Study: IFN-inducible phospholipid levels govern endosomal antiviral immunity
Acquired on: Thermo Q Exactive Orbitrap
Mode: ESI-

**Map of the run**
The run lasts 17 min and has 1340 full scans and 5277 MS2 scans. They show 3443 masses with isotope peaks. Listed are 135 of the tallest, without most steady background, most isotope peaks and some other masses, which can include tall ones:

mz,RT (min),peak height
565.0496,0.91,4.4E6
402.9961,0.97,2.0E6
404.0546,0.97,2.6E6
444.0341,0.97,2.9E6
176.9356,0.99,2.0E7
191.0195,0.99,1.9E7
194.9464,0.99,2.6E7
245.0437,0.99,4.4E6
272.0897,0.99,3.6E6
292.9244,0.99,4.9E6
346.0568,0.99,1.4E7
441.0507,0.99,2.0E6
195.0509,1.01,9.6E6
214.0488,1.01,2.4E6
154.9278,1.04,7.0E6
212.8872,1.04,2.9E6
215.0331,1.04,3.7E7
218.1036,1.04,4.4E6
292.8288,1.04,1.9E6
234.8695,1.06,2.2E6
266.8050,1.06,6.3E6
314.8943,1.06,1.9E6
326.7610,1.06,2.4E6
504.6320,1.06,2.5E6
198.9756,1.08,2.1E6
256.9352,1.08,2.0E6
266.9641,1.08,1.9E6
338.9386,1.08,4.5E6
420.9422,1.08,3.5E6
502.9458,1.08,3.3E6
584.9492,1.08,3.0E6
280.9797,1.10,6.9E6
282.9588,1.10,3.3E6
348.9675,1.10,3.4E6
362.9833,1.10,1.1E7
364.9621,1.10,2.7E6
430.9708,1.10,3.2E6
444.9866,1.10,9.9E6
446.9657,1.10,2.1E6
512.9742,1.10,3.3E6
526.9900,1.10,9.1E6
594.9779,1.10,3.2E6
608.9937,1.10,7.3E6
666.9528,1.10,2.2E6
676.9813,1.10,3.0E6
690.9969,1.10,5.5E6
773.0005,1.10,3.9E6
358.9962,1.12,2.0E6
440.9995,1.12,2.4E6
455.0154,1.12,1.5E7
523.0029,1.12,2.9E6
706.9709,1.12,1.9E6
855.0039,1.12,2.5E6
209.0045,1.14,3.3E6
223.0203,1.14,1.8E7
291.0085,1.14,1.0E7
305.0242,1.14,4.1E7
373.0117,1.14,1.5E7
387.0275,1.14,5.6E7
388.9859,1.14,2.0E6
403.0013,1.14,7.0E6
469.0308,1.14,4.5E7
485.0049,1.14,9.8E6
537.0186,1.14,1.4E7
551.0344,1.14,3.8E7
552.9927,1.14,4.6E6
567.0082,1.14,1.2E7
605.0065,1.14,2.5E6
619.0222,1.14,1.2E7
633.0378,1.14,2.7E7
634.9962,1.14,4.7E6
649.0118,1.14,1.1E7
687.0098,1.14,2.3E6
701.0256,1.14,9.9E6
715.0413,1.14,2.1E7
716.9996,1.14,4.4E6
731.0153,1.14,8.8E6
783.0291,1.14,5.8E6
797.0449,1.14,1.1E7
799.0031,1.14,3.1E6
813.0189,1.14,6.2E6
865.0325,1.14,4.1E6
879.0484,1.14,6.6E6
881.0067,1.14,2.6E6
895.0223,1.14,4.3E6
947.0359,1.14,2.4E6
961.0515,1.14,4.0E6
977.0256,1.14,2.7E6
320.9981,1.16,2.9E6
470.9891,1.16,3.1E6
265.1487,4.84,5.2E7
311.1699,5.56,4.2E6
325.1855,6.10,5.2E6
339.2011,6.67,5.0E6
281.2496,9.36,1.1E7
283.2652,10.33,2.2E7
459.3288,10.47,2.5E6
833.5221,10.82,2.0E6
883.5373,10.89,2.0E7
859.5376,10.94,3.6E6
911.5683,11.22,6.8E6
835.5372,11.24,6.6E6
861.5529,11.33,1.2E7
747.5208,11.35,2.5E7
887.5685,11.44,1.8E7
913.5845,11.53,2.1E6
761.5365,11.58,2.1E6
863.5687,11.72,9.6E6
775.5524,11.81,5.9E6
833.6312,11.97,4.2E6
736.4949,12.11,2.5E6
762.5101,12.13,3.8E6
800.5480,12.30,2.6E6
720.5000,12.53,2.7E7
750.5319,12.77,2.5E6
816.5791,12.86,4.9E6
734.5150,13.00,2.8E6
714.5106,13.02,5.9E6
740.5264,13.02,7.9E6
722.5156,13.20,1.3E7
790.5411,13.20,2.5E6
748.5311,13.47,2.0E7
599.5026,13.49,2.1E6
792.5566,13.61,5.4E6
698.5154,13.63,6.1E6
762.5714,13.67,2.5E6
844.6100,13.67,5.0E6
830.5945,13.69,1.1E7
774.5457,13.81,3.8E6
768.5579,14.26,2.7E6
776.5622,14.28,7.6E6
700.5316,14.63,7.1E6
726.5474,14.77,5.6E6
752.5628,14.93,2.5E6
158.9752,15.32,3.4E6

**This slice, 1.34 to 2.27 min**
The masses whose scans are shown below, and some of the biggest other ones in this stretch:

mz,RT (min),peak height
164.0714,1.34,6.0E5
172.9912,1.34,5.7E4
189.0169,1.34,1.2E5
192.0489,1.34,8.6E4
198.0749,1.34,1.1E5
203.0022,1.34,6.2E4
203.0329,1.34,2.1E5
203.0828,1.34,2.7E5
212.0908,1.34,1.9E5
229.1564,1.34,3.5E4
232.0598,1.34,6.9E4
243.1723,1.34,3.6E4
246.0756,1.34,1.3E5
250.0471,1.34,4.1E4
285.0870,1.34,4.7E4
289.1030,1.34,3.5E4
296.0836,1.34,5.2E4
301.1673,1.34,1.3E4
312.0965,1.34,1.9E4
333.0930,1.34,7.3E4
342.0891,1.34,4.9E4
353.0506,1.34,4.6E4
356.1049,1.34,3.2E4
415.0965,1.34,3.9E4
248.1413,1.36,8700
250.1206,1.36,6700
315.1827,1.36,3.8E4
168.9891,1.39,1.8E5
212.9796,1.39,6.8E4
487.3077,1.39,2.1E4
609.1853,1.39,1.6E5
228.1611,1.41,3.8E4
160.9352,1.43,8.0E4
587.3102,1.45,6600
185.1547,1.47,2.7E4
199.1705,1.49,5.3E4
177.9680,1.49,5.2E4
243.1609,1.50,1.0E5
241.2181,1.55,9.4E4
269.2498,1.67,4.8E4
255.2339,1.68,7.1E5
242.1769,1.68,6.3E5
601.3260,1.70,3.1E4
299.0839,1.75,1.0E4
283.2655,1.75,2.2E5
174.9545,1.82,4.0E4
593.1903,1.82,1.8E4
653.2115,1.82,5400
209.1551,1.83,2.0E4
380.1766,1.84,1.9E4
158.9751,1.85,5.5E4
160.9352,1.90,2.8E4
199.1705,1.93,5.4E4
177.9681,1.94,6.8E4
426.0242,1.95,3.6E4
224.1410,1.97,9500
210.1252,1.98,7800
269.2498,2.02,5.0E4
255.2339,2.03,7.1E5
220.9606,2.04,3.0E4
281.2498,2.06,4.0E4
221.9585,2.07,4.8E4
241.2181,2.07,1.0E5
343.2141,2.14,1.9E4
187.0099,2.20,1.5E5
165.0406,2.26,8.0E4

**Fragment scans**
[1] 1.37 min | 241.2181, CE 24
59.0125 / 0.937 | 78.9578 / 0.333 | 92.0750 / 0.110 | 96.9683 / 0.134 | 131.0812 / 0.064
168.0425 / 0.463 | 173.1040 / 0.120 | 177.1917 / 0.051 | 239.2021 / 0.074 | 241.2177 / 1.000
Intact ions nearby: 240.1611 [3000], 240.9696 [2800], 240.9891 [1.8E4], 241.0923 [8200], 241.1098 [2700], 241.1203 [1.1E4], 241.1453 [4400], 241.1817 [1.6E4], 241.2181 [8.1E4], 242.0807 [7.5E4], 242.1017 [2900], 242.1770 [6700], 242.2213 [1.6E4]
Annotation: C15H29O2-; most likely C15H30O2 as [M-H]-. No structure assigned.

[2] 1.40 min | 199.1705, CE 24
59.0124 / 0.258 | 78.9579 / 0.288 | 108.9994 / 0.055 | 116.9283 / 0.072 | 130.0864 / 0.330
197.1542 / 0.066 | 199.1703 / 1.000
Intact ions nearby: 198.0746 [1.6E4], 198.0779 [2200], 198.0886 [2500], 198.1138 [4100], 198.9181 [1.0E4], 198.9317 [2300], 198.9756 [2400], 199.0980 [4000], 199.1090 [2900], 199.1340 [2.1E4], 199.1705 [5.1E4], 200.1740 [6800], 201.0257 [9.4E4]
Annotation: Best ion formula, uncertain: C12H23O2-. This scan alone may not settle the call. The spectrum may be mixed.

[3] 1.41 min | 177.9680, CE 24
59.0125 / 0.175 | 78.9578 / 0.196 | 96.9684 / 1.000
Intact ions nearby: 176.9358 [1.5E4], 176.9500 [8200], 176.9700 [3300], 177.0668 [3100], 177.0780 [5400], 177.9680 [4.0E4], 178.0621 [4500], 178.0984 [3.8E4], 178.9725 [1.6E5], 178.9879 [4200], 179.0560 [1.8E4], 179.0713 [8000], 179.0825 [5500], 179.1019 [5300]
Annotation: Likely inorganic or metal-containing ion. Confidence 0.80. The spectrum may be mixed.

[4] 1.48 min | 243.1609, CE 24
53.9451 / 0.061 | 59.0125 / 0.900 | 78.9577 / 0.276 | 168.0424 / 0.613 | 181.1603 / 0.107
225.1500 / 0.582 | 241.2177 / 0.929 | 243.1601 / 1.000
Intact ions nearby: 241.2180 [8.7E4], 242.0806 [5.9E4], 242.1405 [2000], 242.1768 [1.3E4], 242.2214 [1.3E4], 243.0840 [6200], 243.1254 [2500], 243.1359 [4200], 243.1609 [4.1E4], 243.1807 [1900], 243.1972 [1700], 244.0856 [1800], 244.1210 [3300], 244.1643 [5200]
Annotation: Composition C13H23O4-; not identified further.

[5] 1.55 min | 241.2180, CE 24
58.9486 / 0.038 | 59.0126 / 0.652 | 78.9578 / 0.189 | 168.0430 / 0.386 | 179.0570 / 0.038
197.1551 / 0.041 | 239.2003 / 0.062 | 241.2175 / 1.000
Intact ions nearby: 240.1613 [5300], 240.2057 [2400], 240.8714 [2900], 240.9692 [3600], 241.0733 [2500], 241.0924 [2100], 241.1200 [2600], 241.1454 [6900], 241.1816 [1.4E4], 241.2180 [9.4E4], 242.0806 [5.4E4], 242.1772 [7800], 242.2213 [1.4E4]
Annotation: C15H29O2-; most likely C15H30O2 as [M-H]-. No structure assigned.

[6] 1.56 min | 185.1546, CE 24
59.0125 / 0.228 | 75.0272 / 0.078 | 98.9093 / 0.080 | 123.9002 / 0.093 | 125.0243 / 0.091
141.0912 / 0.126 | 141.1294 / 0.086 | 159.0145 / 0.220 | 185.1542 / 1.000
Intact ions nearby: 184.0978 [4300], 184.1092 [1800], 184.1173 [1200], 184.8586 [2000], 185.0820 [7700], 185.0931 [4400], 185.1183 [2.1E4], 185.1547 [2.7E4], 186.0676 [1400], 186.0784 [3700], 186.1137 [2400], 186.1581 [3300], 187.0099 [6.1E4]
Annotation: Best ion formula, uncertain: C11H21O2-. This scan alone may not settle the call. The spectrum may be mixed.

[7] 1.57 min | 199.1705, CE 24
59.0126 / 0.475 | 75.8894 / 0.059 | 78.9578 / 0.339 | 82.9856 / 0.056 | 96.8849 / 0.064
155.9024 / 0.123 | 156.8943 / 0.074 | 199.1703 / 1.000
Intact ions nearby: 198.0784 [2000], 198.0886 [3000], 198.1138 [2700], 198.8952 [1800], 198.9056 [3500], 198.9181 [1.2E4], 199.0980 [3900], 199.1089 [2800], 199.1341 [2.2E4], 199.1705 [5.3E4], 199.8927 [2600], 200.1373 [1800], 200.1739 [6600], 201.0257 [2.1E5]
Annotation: Best ion formula, uncertain: C12H23O2-. This scan alone may not settle the call.

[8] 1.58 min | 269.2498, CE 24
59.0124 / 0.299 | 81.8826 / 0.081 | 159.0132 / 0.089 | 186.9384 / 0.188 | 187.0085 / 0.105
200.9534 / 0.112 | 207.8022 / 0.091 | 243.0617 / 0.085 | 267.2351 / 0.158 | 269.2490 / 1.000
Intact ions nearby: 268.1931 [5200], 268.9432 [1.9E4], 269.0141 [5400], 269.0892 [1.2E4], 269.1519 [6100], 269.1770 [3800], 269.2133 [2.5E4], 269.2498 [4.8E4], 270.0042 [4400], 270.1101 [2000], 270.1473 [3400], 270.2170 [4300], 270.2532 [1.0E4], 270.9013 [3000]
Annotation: Best ion formula, uncertain: C17H33O2-. The spectrum may be mixed.

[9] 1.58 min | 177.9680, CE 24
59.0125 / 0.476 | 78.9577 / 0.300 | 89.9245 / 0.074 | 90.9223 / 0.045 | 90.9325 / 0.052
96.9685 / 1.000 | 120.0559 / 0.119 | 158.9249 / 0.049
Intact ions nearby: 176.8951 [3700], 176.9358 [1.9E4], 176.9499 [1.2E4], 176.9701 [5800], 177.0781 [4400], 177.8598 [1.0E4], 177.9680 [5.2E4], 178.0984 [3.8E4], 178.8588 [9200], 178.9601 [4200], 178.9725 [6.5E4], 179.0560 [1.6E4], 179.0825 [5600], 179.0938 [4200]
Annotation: Likely inorganic or metal-containing ion. Confidence 0.80. The spectrum may be mixed.

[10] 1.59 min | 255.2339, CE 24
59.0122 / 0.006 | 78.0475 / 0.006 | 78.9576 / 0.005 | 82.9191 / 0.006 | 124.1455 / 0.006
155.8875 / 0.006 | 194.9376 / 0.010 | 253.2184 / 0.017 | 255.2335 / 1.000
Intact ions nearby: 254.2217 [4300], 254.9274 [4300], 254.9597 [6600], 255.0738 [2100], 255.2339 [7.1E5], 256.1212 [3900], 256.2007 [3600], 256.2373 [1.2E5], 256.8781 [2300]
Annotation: C16H31O2-; most likely C16H32O2 as [M-H]-. No structure assigned.

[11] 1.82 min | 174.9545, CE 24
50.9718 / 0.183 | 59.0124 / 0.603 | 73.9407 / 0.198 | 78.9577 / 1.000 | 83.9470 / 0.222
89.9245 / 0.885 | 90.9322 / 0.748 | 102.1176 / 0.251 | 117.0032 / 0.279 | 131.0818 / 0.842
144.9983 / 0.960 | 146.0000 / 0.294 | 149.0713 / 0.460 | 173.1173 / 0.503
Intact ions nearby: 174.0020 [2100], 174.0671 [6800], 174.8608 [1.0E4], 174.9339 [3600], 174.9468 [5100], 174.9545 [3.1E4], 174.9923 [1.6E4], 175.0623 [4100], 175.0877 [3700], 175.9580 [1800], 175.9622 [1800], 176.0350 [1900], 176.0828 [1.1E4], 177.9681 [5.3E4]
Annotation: Likely inorganic or metal-containing ion. Confidence 0.80. The spectrum may be mixed.

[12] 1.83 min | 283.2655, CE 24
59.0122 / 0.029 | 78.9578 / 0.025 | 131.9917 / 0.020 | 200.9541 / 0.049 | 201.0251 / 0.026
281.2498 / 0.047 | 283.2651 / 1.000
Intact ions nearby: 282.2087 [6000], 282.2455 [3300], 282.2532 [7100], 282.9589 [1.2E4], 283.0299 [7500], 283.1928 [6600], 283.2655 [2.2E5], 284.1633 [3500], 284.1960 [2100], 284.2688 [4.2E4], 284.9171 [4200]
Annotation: C18H35O2-; most likely C18H36O2 as [M-H]-. No structure assigned.

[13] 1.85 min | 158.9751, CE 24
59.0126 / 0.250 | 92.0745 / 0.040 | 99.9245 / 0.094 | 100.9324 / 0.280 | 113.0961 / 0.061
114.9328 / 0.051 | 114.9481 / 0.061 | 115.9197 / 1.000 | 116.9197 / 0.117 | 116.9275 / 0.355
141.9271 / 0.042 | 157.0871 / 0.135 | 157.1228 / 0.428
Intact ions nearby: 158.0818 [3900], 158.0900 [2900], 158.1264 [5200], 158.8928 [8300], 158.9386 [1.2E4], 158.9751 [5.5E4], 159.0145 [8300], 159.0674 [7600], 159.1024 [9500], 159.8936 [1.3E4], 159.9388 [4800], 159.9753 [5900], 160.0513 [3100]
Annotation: Likely inorganic or metal-containing ion. Confidence 0.80.

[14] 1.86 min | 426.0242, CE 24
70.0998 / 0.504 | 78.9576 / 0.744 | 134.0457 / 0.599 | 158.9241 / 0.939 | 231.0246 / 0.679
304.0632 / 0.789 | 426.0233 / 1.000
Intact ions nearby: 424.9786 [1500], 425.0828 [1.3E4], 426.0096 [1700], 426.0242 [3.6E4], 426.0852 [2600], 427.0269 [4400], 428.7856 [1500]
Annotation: Composition C10H14N5O10P2-; not identified further.

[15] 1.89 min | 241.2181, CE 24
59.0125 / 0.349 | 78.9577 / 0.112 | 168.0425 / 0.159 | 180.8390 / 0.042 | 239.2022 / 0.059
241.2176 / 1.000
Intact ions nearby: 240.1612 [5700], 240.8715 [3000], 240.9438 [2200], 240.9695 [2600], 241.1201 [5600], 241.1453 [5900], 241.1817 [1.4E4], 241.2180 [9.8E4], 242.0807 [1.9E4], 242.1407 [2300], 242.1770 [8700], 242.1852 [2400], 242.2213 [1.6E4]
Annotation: Best ion formula, uncertain: C15H29O2-.

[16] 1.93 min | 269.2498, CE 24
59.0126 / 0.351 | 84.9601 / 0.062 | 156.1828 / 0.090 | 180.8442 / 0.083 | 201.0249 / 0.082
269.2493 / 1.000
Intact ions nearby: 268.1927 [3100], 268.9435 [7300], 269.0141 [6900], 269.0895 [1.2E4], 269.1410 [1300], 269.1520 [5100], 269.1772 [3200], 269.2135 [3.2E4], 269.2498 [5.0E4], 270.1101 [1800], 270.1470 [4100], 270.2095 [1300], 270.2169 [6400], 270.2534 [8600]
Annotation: Best ion formula, uncertain: C17H33O2-. The spectrum may be mixed.

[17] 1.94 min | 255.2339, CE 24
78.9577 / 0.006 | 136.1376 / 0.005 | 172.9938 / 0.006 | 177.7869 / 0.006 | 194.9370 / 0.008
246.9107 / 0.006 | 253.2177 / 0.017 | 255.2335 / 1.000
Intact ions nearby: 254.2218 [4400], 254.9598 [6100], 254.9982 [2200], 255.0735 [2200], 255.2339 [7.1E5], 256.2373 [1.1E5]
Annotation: C16H31O2-; most likely C16H32O2 as [M-H]-. No structure assigned.

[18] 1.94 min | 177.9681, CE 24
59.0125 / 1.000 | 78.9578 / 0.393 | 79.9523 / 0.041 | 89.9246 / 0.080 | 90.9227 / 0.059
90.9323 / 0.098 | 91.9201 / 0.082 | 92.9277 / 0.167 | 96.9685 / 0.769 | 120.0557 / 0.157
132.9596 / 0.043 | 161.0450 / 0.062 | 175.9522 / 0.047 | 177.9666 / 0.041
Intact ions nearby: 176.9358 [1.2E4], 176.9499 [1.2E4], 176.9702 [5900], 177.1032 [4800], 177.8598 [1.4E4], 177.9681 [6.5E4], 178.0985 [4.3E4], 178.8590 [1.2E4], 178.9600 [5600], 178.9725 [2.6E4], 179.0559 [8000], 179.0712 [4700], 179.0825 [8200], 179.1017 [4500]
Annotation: Likely inorganic or metal-containing ion. Confidence 0.80.

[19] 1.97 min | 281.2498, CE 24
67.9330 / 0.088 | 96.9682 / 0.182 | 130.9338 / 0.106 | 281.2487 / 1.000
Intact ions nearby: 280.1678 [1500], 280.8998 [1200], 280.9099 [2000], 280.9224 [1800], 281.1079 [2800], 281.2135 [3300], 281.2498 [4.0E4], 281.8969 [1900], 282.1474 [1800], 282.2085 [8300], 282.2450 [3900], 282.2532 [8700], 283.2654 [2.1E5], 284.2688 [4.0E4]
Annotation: Best ion formula, uncertain: C18H33O2-.

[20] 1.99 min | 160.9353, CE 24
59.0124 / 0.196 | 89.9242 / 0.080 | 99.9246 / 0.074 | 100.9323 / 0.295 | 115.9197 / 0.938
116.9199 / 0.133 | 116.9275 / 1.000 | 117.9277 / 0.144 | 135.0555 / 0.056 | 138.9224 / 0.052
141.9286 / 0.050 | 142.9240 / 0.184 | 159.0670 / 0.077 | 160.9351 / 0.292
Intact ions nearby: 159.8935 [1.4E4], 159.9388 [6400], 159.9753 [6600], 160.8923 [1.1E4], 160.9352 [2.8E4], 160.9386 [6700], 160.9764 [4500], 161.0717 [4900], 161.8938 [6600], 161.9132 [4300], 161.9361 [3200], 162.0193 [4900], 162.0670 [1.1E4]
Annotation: Likely inorganic or metal-containing ion. Confidence 0.80. The spectrum may be mixed.

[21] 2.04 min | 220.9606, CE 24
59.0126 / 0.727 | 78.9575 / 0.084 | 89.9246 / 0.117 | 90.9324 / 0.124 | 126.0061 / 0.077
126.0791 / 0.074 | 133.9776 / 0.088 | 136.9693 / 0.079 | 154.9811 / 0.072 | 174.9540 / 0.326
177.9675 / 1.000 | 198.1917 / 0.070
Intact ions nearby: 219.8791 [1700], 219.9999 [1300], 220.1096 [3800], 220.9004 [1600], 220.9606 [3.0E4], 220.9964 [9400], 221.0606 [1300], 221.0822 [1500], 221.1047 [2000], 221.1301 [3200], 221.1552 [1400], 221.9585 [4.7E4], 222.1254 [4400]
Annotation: Likely inorganic or metal-containing ion. Confidence 0.80.

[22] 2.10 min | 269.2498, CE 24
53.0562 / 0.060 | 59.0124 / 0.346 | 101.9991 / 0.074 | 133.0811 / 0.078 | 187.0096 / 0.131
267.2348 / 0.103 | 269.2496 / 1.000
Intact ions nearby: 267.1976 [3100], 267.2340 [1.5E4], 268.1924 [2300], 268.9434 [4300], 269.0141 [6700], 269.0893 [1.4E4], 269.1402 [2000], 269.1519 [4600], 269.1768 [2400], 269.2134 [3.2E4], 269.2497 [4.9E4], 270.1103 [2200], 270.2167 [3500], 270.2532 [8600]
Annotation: C17H33O2-; most likely C17H34O2 as [M-H]-. No structure assigned. The spectrum may be mixed.

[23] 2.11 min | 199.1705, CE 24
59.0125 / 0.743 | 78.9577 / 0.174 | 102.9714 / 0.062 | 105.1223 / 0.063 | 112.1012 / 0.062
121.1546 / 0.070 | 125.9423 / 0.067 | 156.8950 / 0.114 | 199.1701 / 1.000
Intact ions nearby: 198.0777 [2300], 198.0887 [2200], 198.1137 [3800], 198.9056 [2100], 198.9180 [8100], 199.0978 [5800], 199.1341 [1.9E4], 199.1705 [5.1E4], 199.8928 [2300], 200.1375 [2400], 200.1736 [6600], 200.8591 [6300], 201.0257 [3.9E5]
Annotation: Best ion formula, uncertain: C12H23O2-. This scan alone may not settle the call.

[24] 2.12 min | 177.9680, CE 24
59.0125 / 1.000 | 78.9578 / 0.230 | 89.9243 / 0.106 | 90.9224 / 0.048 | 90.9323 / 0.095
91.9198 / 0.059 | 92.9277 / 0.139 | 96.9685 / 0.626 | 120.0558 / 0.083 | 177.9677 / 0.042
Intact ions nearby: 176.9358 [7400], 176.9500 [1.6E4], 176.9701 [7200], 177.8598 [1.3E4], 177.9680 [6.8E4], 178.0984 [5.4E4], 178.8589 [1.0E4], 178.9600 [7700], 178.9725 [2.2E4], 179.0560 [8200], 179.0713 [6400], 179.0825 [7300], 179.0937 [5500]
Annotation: Likely inorganic or metal-containing ion. Confidence 0.80. The spectrum may be mixed.

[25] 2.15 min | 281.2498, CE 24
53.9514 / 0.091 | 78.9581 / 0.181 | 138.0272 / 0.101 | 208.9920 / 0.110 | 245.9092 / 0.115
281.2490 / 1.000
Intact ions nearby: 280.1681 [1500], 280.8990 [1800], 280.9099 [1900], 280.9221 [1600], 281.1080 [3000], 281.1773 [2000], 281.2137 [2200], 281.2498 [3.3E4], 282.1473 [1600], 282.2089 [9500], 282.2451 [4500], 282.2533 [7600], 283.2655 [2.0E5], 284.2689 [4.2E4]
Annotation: Best ion formula, uncertain: C18H33O2-.

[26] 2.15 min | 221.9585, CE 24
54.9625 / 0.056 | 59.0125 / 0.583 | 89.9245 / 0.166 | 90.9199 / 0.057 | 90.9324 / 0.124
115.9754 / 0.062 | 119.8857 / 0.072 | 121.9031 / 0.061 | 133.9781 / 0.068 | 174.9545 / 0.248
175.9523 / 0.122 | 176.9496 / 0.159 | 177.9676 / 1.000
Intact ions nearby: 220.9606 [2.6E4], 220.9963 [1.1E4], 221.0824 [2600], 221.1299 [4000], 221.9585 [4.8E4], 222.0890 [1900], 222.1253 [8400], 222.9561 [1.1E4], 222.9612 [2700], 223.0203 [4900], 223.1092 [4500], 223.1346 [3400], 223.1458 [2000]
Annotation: Likely inorganic or metal-containing ion. Confidence 0.80.

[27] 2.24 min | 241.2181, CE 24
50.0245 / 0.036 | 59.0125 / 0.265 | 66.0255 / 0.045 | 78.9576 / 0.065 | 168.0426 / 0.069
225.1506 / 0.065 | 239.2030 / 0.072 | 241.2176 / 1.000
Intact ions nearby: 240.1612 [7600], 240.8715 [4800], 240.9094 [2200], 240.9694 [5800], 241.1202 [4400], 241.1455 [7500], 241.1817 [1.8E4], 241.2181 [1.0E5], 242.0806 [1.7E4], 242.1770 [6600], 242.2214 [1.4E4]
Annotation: C15H29O2-; most likely C15H30O2 as [M-H]-. No structure assigned.

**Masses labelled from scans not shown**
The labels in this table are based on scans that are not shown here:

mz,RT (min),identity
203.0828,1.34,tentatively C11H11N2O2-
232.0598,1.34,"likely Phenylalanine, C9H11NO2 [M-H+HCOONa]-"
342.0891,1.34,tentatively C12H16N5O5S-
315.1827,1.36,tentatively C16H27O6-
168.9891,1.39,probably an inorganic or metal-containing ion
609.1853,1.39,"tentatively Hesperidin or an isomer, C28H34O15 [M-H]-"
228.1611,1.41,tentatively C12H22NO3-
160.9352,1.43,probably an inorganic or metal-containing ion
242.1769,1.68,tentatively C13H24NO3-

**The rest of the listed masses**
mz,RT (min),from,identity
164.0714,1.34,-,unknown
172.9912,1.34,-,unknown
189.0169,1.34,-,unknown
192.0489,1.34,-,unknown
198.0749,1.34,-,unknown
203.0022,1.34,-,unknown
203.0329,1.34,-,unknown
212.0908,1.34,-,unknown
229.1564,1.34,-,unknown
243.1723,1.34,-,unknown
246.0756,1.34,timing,probably [M-H+CH3COONa]- of the molecule that gives 232.0598 (likely Phenylalanine)
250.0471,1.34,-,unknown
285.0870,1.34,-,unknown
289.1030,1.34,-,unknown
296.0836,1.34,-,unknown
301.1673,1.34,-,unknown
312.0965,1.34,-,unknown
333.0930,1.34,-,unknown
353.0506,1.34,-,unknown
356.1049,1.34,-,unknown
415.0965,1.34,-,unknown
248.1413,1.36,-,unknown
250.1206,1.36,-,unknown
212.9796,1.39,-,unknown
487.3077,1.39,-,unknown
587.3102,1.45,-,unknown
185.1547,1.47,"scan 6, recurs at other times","tentatively C11H21O2- (the spectrum may be mixed) (perhaps background, or a peak's tail)"
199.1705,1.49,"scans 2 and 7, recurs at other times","tentatively C12H23O2- (the spectrum may be mixed) (perhaps background, or a peak's tail)"
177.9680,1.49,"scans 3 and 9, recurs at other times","probably an inorganic or metal-containing ion (perhaps background, or a peak's tail)"
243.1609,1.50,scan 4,probably C13H23O4-
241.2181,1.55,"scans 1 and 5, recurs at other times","probably C15H30O2 [M-H]- (perhaps background, or a peak's tail)"
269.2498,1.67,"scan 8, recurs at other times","tentatively C17H33O2- (the spectrum may be mixed) (perhaps background, or a peak's tail)"
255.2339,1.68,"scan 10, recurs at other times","probably C16H32O2 [M-H]- (perhaps background, or a peak's tail)"
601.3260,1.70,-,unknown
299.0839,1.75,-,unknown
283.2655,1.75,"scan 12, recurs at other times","probably C18H36O2 [M-H]- (perhaps background, or a peak's tail)"
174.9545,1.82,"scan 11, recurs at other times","probably an inorganic or metal-containing ion (perhaps background, or a peak's tail)"
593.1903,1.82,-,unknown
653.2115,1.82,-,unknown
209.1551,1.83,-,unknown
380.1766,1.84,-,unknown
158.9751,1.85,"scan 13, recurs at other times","probably an inorganic or metal-containing ion (perhaps background, or a peak's tail)"
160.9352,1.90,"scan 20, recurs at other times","probably an inorganic or metal-containing ion (perhaps background, or a peak's tail)"
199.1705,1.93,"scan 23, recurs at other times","tentatively C12H23O2- (perhaps background, or a peak's tail)"
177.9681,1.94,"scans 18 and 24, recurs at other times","probably an inorganic or metal-containing ion (perhaps background, or a peak's tail)"
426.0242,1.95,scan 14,probably C10H14N5O10P2-
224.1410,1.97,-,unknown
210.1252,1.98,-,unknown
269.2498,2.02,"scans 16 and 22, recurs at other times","probably C17H34O2 [M-H]- (the spectrum may be mixed) (perhaps background, or a peak's tail)"
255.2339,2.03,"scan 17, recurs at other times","probably C16H32O2 [M-H]- (perhaps background, or a peak's tail)"
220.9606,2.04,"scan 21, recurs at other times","probably an inorganic or metal-containing ion (perhaps background, or a peak's tail)"
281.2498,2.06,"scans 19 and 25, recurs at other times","tentatively C18H33O2- (perhaps background, or a peak's tail)"
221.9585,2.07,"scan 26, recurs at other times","probably an inorganic or metal-containing ion (perhaps background, or a peak's tail)"
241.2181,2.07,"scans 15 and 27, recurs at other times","probably C15H30O2 [M-H]- (perhaps background, or a peak's tail)"
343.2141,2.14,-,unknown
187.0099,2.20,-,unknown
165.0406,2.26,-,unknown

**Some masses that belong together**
- At 1.34 min, 2 masses probably come from one molecule, likely Phenylalanine (C9H11NO2): 232.0598 [M-H+HCOONa]- and 246.0756 [M-H+CH3COONa]-.